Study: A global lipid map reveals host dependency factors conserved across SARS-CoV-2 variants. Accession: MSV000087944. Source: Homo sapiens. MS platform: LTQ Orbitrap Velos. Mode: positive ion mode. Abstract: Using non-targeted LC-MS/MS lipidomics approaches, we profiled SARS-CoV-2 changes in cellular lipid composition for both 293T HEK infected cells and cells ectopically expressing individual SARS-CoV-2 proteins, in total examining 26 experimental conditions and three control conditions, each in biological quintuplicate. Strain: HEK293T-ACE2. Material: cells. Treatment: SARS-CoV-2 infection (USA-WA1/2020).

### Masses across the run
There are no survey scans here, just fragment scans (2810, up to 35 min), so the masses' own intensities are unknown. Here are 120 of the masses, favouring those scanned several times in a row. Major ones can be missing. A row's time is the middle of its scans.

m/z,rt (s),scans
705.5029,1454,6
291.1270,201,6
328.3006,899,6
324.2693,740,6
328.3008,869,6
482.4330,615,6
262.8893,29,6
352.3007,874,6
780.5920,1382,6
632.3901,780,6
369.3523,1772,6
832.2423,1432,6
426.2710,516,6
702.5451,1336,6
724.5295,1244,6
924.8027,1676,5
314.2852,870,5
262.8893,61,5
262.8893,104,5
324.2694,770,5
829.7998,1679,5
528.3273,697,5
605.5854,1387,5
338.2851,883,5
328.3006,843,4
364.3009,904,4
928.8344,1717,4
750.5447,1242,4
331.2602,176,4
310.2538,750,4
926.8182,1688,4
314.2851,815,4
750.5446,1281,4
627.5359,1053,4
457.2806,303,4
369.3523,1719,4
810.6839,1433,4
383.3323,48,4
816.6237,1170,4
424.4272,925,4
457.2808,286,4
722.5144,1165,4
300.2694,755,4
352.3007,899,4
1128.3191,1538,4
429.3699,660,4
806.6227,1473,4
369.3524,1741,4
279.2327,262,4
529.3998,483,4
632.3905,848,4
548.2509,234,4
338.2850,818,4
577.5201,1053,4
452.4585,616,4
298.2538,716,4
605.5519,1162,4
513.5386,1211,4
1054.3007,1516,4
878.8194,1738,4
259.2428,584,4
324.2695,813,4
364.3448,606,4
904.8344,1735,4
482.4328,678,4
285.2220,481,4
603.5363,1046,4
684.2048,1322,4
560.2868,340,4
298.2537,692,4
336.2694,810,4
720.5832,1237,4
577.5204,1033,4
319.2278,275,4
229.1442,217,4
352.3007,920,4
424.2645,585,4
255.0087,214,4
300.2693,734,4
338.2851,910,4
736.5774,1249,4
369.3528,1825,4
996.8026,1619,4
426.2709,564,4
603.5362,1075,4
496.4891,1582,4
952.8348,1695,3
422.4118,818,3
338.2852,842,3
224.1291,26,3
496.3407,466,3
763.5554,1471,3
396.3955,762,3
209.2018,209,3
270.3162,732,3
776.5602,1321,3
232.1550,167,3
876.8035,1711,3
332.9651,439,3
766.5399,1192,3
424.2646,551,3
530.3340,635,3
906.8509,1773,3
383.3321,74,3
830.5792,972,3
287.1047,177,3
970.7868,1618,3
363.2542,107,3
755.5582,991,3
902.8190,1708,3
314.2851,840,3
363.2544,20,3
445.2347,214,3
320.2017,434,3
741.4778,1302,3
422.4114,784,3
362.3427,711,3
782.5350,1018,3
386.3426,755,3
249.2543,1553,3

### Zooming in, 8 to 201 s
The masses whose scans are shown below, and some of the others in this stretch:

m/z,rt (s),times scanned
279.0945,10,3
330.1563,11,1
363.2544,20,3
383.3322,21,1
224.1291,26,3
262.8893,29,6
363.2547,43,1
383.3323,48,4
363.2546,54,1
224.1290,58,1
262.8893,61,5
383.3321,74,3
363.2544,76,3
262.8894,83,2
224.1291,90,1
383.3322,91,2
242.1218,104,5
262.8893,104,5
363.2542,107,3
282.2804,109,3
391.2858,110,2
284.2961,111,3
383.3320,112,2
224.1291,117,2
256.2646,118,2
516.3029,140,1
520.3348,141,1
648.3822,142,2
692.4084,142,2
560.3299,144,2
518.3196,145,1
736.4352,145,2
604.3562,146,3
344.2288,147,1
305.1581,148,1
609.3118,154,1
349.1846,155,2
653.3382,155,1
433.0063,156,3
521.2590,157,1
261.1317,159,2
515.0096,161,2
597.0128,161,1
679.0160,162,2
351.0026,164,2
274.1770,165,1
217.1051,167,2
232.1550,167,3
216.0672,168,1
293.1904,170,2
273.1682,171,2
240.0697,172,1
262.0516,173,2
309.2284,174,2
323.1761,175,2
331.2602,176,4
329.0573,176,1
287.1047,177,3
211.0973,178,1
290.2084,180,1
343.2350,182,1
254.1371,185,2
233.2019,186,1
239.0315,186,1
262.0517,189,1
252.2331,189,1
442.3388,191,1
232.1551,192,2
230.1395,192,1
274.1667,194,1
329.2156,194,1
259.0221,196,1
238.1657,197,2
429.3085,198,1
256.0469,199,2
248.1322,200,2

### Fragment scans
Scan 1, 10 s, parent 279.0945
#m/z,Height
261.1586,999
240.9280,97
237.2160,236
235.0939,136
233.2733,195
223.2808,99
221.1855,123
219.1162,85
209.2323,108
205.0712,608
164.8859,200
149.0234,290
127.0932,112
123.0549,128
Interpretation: No formula scored well. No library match.

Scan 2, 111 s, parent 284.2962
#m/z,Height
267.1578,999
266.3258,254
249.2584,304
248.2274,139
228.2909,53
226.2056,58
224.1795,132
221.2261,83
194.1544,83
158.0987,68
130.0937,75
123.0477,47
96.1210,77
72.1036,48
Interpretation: The ion is C18H38NO+. A better scan would help confirm this. Some main peaks are unassigned, so the spectrum may be mixed.

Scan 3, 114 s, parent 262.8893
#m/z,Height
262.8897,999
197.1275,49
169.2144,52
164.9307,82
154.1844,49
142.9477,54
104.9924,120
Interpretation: Reads as inorganic or metal-containing ion. Estimated probability 0.80.

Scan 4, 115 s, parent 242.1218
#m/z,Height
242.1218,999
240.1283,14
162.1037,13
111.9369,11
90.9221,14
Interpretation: Ion formula probably C12H20NO2S+. A better scan would help confirm this.

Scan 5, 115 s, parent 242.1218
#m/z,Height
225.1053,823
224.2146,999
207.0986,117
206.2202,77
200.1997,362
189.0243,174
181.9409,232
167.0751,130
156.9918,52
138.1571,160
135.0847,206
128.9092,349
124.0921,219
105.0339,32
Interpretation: Ion formula probably C12H20NO2S+. A better scan would help confirm this. Some main peaks are unassigned, so the spectrum may be mixed.

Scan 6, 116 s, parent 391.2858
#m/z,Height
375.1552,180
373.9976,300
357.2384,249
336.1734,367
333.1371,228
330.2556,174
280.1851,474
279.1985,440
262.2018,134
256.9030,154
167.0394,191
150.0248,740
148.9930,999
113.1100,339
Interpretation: Ion formula probably C24H39O4+. A better scan would help confirm this. Some main peaks are unassigned, so the spectrum may be mixed.

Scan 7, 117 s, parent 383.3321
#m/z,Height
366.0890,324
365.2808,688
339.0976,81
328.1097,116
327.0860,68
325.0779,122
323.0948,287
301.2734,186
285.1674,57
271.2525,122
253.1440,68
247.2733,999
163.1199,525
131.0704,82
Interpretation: Ion formula probably C27H43O+. A better scan would help confirm this. Some main peaks are unassigned, so the spectrum may be mixed.

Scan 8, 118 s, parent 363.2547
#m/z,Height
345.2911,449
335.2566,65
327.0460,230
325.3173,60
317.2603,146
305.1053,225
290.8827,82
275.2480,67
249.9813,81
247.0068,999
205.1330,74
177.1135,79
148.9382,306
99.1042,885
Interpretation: Ion formula probably C22H35O4+. A better scan would help confirm this. Some main peaks are unassigned, so the spectrum may be mixed.

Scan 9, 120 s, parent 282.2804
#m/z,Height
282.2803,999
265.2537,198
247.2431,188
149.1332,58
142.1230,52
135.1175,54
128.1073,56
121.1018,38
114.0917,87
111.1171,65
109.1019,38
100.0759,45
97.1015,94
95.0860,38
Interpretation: A weak lead: FA 18:1 amide, C18H35NO, [M+H]+. Estimated probability 0.61.
Peak formulas, by exact mass:
282.2803 = precursor
265.2537 = C18H33O+ (loss of NH3)
247.2431 = C18H31+ (loss of H2O + NH3)
149.1332 = C11H17+
142.1230 = C8H16NO+
135.1175 = C10H15+
128.1073 = C7H14NO+
121.1018 = C9H13+
114.0917 = C6H12NO+
111.1171 = C8H15+
109.1019 = C8H13+
100.0759 = C5H10NO+
97.1015 = C7H13+
95.0860 = C7H11+

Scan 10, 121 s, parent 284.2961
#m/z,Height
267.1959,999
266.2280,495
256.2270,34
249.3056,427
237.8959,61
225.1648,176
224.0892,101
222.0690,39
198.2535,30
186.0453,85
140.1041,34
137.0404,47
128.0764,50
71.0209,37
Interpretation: Ion formula probably C18H38NO+. A better scan would help confirm this. Some main peaks are unassigned, so the spectrum may be mixed.

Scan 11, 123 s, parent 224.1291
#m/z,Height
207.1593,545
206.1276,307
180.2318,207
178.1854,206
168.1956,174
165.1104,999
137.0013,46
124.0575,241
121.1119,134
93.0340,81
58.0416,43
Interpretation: Ion formula probably C12H18NO3+. A better scan would help confirm this. Some main peaks are unassigned, so the spectrum may be mixed.

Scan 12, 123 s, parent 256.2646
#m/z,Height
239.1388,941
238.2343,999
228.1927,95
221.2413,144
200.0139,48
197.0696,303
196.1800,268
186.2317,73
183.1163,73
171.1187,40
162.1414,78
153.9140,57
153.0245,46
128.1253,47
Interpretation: Ion formula probably C16H34NO+. A better scan would help confirm this. Some main peaks are unassigned, so the spectrum may be mixed.

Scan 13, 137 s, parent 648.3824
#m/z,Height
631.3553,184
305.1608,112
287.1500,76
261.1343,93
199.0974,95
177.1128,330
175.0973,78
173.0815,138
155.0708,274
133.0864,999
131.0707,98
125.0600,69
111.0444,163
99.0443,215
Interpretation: Ion C28H58NO15+, likely [M+NH4]+ of C28H54O15; structure open. Estimated probability 0.78.
Peak formulas, by exact mass:
631.3553 = C28H55O15+ (loss of NH3)
305.1608 = C14H25O7+
287.1500 = C14H23O6+
261.1343 = C12H21O6+
199.0974 = C10H15O4+
177.1128 = C8H17O4+
175.0973 = C8H15O4+
173.0815 = C8H13O4+
155.0708 = C8H11O3+
133.0864 = C6H13O3+
131.0707 = C6H11O3+
125.0600 = C7H9O2+
111.0444 = C6H7O2+
99.0443 = C5H7O2+

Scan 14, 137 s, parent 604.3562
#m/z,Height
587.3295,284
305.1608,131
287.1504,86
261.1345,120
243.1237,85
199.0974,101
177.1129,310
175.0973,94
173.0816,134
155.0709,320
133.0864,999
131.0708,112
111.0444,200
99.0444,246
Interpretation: Ion C26H54NO14+, likely [M+NH4]+ of C26H50O14; structure open. Estimated probability 0.78.
Peak formulas, by exact mass:
587.3295 = C26H51O14+ (loss of NH3)
305.1608 = C14H25O7+
287.1504 = C14H23O6+
261.1345 = C12H21O6+
243.1237 = C12H19O5+
199.0974 = C10H15O4+
177.1129 = C8H17O4+
175.0973 = C8H15O4+
173.0816 = C8H13O4+
155.0709 = C8H11O3+
133.0864 = C6H13O3+
131.0708 = C6H11O3+
111.0444 = C6H7O2+
99.0444 = C5H7O2+

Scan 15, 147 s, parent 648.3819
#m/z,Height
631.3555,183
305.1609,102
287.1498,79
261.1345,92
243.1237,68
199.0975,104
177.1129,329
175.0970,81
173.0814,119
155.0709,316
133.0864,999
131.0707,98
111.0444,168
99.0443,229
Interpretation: Ion C28H58NO15+, likely [M+NH4]+ of C28H54O15; structure open. Estimated probability 0.78.
Peak formulas, by exact mass:
631.3555 = C28H55O15+ (loss of NH3)
305.1609 = C14H25O7+
287.1498 = C14H23O6+
261.1345 = C12H21O6+
243.1237 = C12H19O5+
199.0975 = C10H15O4+
177.1129 = C8H17O4+
175.0970 = C8H15O4+
173.0814 = C8H13O4+
155.0709 = C8H11O3+
133.0864 = C6H13O3+
131.0707 = C6H11O3+
111.0444 = C6H7O2+
99.0443 = C5H7O2+

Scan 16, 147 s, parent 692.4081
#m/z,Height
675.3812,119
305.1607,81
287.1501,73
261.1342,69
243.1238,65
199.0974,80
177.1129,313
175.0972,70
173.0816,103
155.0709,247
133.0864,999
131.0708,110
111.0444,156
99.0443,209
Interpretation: Ion formula probably C30H62NO16+. Estimated probability 0.52.
Peak formulas, by exact mass:
675.3812 = C30H59O16+ (loss of NH3)
305.1607 = C14H25O7+
287.1501 = C14H23O6+
261.1342 = C12H21O6+
243.1238 = C12H19O5+
199.0974 = C10H15O4+
177.1129 = C8H17O4+
175.0972 = C8H15O4+
173.0816 = C8H13O4+
155.0709 = C8H11O3+
133.0864 = C6H13O3+
131.0708 = C6H11O3+
111.0444 = C6H7O2+
99.0443 = C5H7O2+

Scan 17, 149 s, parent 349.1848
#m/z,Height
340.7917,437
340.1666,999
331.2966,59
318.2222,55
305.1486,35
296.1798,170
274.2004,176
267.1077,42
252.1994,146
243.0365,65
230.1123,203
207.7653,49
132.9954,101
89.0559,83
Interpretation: Ion formula probably C14H30NaO8+. This ion alone may not settle the call. Some main peaks are unassigned, so the spectrum may be mixed.

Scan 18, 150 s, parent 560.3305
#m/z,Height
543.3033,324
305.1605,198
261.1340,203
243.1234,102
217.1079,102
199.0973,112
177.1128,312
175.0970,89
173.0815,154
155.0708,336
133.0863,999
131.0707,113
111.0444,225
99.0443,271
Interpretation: Ion C24H50NO13+, likely [M+NH4]+ of C24H46O13; structure open. Estimated probability 0.81.
Peak formulas, by exact mass:
543.3033 = C24H47O13+ (loss of NH3)
305.1605 = C14H25O7+
261.1340 = C12H21O6+
243.1234 = C12H19O5+
217.1079 = C10H17O5+
199.0973 = C10H15O4+
177.1128 = C8H17O4+
175.0970 = C8H15O4+
173.0815 = C8H13O4+
155.0708 = C8H11O3+
133.0863 = C6H13O3+
131.0707 = C6H11O3+
111.0444 = C6H7O2+
99.0443 = C5H7O2+

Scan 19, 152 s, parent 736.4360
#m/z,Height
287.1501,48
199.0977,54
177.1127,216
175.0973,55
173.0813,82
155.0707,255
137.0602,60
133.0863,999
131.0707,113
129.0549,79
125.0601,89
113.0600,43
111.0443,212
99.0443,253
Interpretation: Ion formula probably C32H66NO17+. Estimated probability 0.57.
Peak formulas, by exact mass:
287.1501 = C14H23O6+
199.0977 = C10H15O4+
177.1127 = C8H17O4+
175.0973 = C8H15O4+
173.0813 = C8H13O4+
155.0707 = C8H11O3+
137.0602 = C8H9O2+
133.0863 = C6H13O3+
131.0707 = C6H11O3+
129.0549 = C6H9O3+
125.0601 = C7H9O2+
113.0600 = C6H9O2+
111.0443 = C6H7O2+
99.0443 = C5H7O2+

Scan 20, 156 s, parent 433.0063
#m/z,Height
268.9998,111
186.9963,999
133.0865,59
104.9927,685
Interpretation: Likely salt cluster ion: C10H15O10Na6+. Estimated probability 0.87.

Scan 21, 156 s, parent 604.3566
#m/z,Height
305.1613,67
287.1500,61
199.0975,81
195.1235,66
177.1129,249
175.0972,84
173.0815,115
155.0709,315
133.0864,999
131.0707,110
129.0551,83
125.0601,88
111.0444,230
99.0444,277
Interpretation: Ion C26H54NO14+, likely [M+NH4]+ of C26H50O14; structure open. Estimated probability 0.78.
Peak formulas, by exact mass:
305.1613 = C14H25O7+
287.1500 = C14H23O6+
199.0975 = C10H15O4+
195.1235 = C8H19O5+
177.1129 = C8H17O4+
175.0972 = C8H15O4+
173.0815 = C8H13O4+
155.0709 = C8H11O3+
133.0864 = C6H13O3+
131.0707 = C6H11O3+
129.0551 = C6H9O3+
125.0601 = C7H9O2+
111.0444 = C6H7O2+
99.0444 = C5H7O2+

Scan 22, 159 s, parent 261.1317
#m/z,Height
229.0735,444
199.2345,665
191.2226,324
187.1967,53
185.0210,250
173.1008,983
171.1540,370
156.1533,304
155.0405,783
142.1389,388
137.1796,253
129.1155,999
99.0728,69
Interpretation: Ion formula probably C10H22NaO6+. A better scan would help confirm this. Some main peaks are unassigned, so the spectrum may be mixed.

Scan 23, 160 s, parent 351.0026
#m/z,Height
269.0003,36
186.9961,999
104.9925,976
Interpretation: Likely salt cluster ion: C8H12O8Na5+. Estimated probability 0.97.

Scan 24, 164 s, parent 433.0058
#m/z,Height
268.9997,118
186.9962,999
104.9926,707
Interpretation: Likely salt cluster ion: C10H15O10Na6+. Estimated probability 0.87.

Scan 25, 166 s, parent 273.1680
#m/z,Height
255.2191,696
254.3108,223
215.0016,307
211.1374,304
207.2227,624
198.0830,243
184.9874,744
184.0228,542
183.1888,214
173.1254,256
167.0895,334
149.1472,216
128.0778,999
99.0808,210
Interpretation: No formula scored well. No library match.

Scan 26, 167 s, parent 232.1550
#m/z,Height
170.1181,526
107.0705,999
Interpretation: Ion formula probably C11H22NO4+. Estimated probability 0.64.
Peak formulas, by exact mass:
170.1181 = C9H16NO2+ (loss of C2H6O2)
107.0705 = C4H11O3+

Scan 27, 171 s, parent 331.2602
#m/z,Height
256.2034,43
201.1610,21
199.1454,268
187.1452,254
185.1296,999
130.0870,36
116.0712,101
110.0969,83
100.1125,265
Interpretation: Candidate ion formulas, none certain: C17H35N2O4+, score 0.86. Top candidate: [M+H]+ of C17H34N2O4. If C17H35N2O4+: fragments: 199.1454 C10H19N2O2+, 187.1452 C9H19N2O2+, 185.1296 C9H17N2O2+, 116.0712 C5H10NO2+, 110.0969 C7H12N+, 100.1125 C6H14N+. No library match.

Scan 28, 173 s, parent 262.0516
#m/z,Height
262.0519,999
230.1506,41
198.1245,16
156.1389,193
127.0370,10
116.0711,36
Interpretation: Fragments with one fitting formula: 116.0711 C5H10NO2+. No formula scored well. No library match.

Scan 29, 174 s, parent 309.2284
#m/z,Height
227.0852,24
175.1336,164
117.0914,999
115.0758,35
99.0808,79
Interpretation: Tentatively PPG (5), CC(O)COC(C)COC(C)COC(C)COC(C)CO or a related isomer (C15H32O6, [M+H]+). Estimated probability 0.51. Likely class: Organooxygen compounds.
Structure candidates for C15H32O6 [M+H]+, most likely first:
PPG (5), CC(O)COC(C)COC(C)COC(C)COC(C)CO: 0.20
OCCCOCCCOCCCOCCCOCCCO: 0.10
CC(O)COCC(C)OC(C)COCC(C)OC(C)CO: 0.08
CC(O)COC(C)COCC(C)OCC(C)OCC(C)O: 0.05
CC(O)COCC(C)OCC(C)OCC(C)OCC(C)O (in silico): 0.03
other: 0.54
Peak formulas, by exact mass:
175.1336 = C9H19O3+
117.0914 = C6H13O2+
99.0808 = C6H11O+

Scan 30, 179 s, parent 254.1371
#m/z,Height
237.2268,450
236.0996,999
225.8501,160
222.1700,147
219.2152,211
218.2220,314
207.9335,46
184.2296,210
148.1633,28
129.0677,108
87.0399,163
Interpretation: Ion formula probably C11H21NNaO4+. This ion alone may not settle the call. Some main peaks are unassigned, so the spectrum may be mixed.

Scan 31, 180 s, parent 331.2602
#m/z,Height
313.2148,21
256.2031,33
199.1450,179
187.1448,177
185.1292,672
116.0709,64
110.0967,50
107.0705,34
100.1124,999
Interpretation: Ion formula probably C17H35N2O4+. A better scan would help confirm this. Estimated probability 0.69.
Peak formulas, by exact mass:
199.1450 = C10H19N2O2+
187.1448 = C9H19N2O2+
185.1292 = C9H17N2O2+
116.0709 = C5H10NO2+
110.0967 = C7H12N+
100.1124 = C6H14N+

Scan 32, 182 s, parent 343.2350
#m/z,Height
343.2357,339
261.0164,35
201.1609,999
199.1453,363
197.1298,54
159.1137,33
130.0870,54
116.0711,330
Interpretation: Candidate ion formulas, none certain: C16H31N4O4+, score 0.75. Top candidate: [M+H]+ of C16H30N4O4. If C16H31N4O4+: fragment formulas: 201.1609 C10H21N2O2+, 199.1453 C10H19N2O2+, 197.1298 C10H17N2O2+, 130.0870 C6H12NO2+, 116.0711 C5H10NO2+. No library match.

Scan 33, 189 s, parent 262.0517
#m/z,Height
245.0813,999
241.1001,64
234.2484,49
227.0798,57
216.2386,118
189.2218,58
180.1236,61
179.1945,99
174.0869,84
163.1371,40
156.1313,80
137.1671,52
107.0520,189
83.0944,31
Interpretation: Ion formula probably C11H13NNaO3S+. This ion alone may not settle the call. Some main peaks are unassigned, so the spectrum may be mixed.

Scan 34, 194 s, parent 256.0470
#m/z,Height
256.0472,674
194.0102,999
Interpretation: Ion C11H14NO2S2+, likely [M+H]+ of C11H13NO2S2; structure open. Estimated probability 0.99.
Structure candidates for C11H13NO2S2 [M+H]+, most likely first:
2-[2-(1,3-benzothiazol-2-ylsulfanyl)ethoxy]ethanol, OCCOCCSc1nc2ccccc2s1: 0.48
other: 0.52
Peak formulas, by exact mass:
256.0472 = precursor
194.0102 = C9H8NS2+ (loss of C2H6O2)

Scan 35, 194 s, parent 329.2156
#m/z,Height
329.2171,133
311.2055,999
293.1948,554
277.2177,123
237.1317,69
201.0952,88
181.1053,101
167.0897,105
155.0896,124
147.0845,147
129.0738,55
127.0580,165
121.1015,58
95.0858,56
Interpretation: Ion formula probably C18H33O3S+. Estimated probability 0.54.
Peak formulas, by exact mass:
329.2171 = precursor
311.2055 = C18H31O2S+ (loss of H2O)
293.1948 = C18H29OS+ (loss of 2 H2O)
277.2177 = C18H29O2+
201.0952 = C10H17O2S+
181.1053 = C11H17S+
167.0897 = C10H15S+
155.0896 = C9H15S+
147.0845 = C7H15OS+
129.0738 = C7H13S+
127.0580 = C7H11S+
121.1015 = C9H13+
95.0858 = C7H11+

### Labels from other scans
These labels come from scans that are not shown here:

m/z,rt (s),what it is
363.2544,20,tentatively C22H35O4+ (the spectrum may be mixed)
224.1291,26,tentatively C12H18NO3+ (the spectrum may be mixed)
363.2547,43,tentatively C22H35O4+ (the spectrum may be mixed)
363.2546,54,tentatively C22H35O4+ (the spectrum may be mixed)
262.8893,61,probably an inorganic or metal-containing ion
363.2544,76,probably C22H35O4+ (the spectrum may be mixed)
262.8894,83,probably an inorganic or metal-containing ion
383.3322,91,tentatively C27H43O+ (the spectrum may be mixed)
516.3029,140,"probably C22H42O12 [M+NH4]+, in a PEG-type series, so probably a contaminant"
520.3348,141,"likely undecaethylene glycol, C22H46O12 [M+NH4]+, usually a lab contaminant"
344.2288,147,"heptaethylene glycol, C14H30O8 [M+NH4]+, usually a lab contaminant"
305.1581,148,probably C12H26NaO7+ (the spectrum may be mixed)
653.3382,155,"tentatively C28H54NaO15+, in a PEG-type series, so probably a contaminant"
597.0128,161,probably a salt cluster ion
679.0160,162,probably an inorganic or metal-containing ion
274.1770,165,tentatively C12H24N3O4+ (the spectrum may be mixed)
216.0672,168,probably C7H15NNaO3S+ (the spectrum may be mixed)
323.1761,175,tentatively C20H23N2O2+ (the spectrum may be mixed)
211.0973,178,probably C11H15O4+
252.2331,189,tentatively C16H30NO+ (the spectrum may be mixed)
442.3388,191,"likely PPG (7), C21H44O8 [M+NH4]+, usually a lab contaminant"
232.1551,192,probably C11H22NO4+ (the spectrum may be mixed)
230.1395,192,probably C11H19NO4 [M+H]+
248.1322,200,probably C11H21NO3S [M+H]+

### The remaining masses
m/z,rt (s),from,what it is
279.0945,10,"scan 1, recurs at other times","no label (perhaps background, or a peak's tail)"
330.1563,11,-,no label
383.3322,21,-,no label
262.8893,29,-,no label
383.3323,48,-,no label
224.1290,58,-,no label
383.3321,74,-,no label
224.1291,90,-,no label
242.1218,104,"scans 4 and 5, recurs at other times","tentatively C12H20NO2S+ (perhaps background, or a peak's tail)"
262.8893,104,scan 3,probably an inorganic or metal-containing ion
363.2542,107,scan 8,tentatively C22H35O4+ (the spectrum may be mixed)
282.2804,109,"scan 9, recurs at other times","tentatively FA 18:1 amide, C18H35NO [M+H]+, usually a lab contaminant (perhaps background, or a peak's tail)"
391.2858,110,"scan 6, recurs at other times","tentatively C24H39O4+ (the spectrum may be mixed) (perhaps background, or a peak's tail)"
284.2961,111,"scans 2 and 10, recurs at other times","probably C18H38NO+ (the spectrum may be mixed) (perhaps background, or a peak's tail)"
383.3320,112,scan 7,tentatively C27H43O+ (the spectrum may be mixed)
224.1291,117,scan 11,tentatively C12H18NO3+ (the spectrum may be mixed)
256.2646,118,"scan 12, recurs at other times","tentatively C16H34NO+ (the spectrum may be mixed) (perhaps background, or a peak's tail)"
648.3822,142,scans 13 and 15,"probably C28H54O15 [M+NH4]+, in a PEG-type series, so probably a contaminant"
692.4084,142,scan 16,"tentatively C30H62NO16+, in a PEG-type series, so probably a contaminant"
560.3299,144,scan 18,"probably C24H46O13 [M+NH4]+, in a PEG-type series, so probably a contaminant"
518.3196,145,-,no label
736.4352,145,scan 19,"tentatively C32H66NO17+, in a PEG-type series, so probably a contaminant"
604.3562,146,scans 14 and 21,"probably C26H50O14 [M+NH4]+, in a PEG-type series, so probably a contaminant"
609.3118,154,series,"likely an ethoxylated polymer, in a series with steps of C2H4O"
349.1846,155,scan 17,tentatively C14H30NaO8+ (the spectrum may be mixed)
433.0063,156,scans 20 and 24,probably a salt cluster ion
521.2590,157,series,"likely an ethoxylated polymer, in a series with steps of C2H4O"
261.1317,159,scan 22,tentatively C10H22NaO6+ (the spectrum may be mixed)
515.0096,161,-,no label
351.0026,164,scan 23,probably a salt cluster ion
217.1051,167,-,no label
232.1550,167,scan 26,tentatively C11H22NO4+
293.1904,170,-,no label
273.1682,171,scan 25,no label
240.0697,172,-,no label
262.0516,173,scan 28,no label
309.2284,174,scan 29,"tentatively PPG (5) or an isomer, C15H32O6 [M+H]+, usually a lab contaminant"
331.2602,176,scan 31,tentatively C17H35N2O4+
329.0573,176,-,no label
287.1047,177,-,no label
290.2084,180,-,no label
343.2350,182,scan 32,no label
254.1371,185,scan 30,tentatively C11H21NNaO4+ (the spectrum may be mixed)
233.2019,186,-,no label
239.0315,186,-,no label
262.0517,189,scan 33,tentatively C11H13NNaO3S+ (the spectrum may be mixed)
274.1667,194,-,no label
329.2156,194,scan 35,tentatively C18H33O3S+
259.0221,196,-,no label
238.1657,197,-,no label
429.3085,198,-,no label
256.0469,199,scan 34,probably C11H13NO2S2 [M+H]+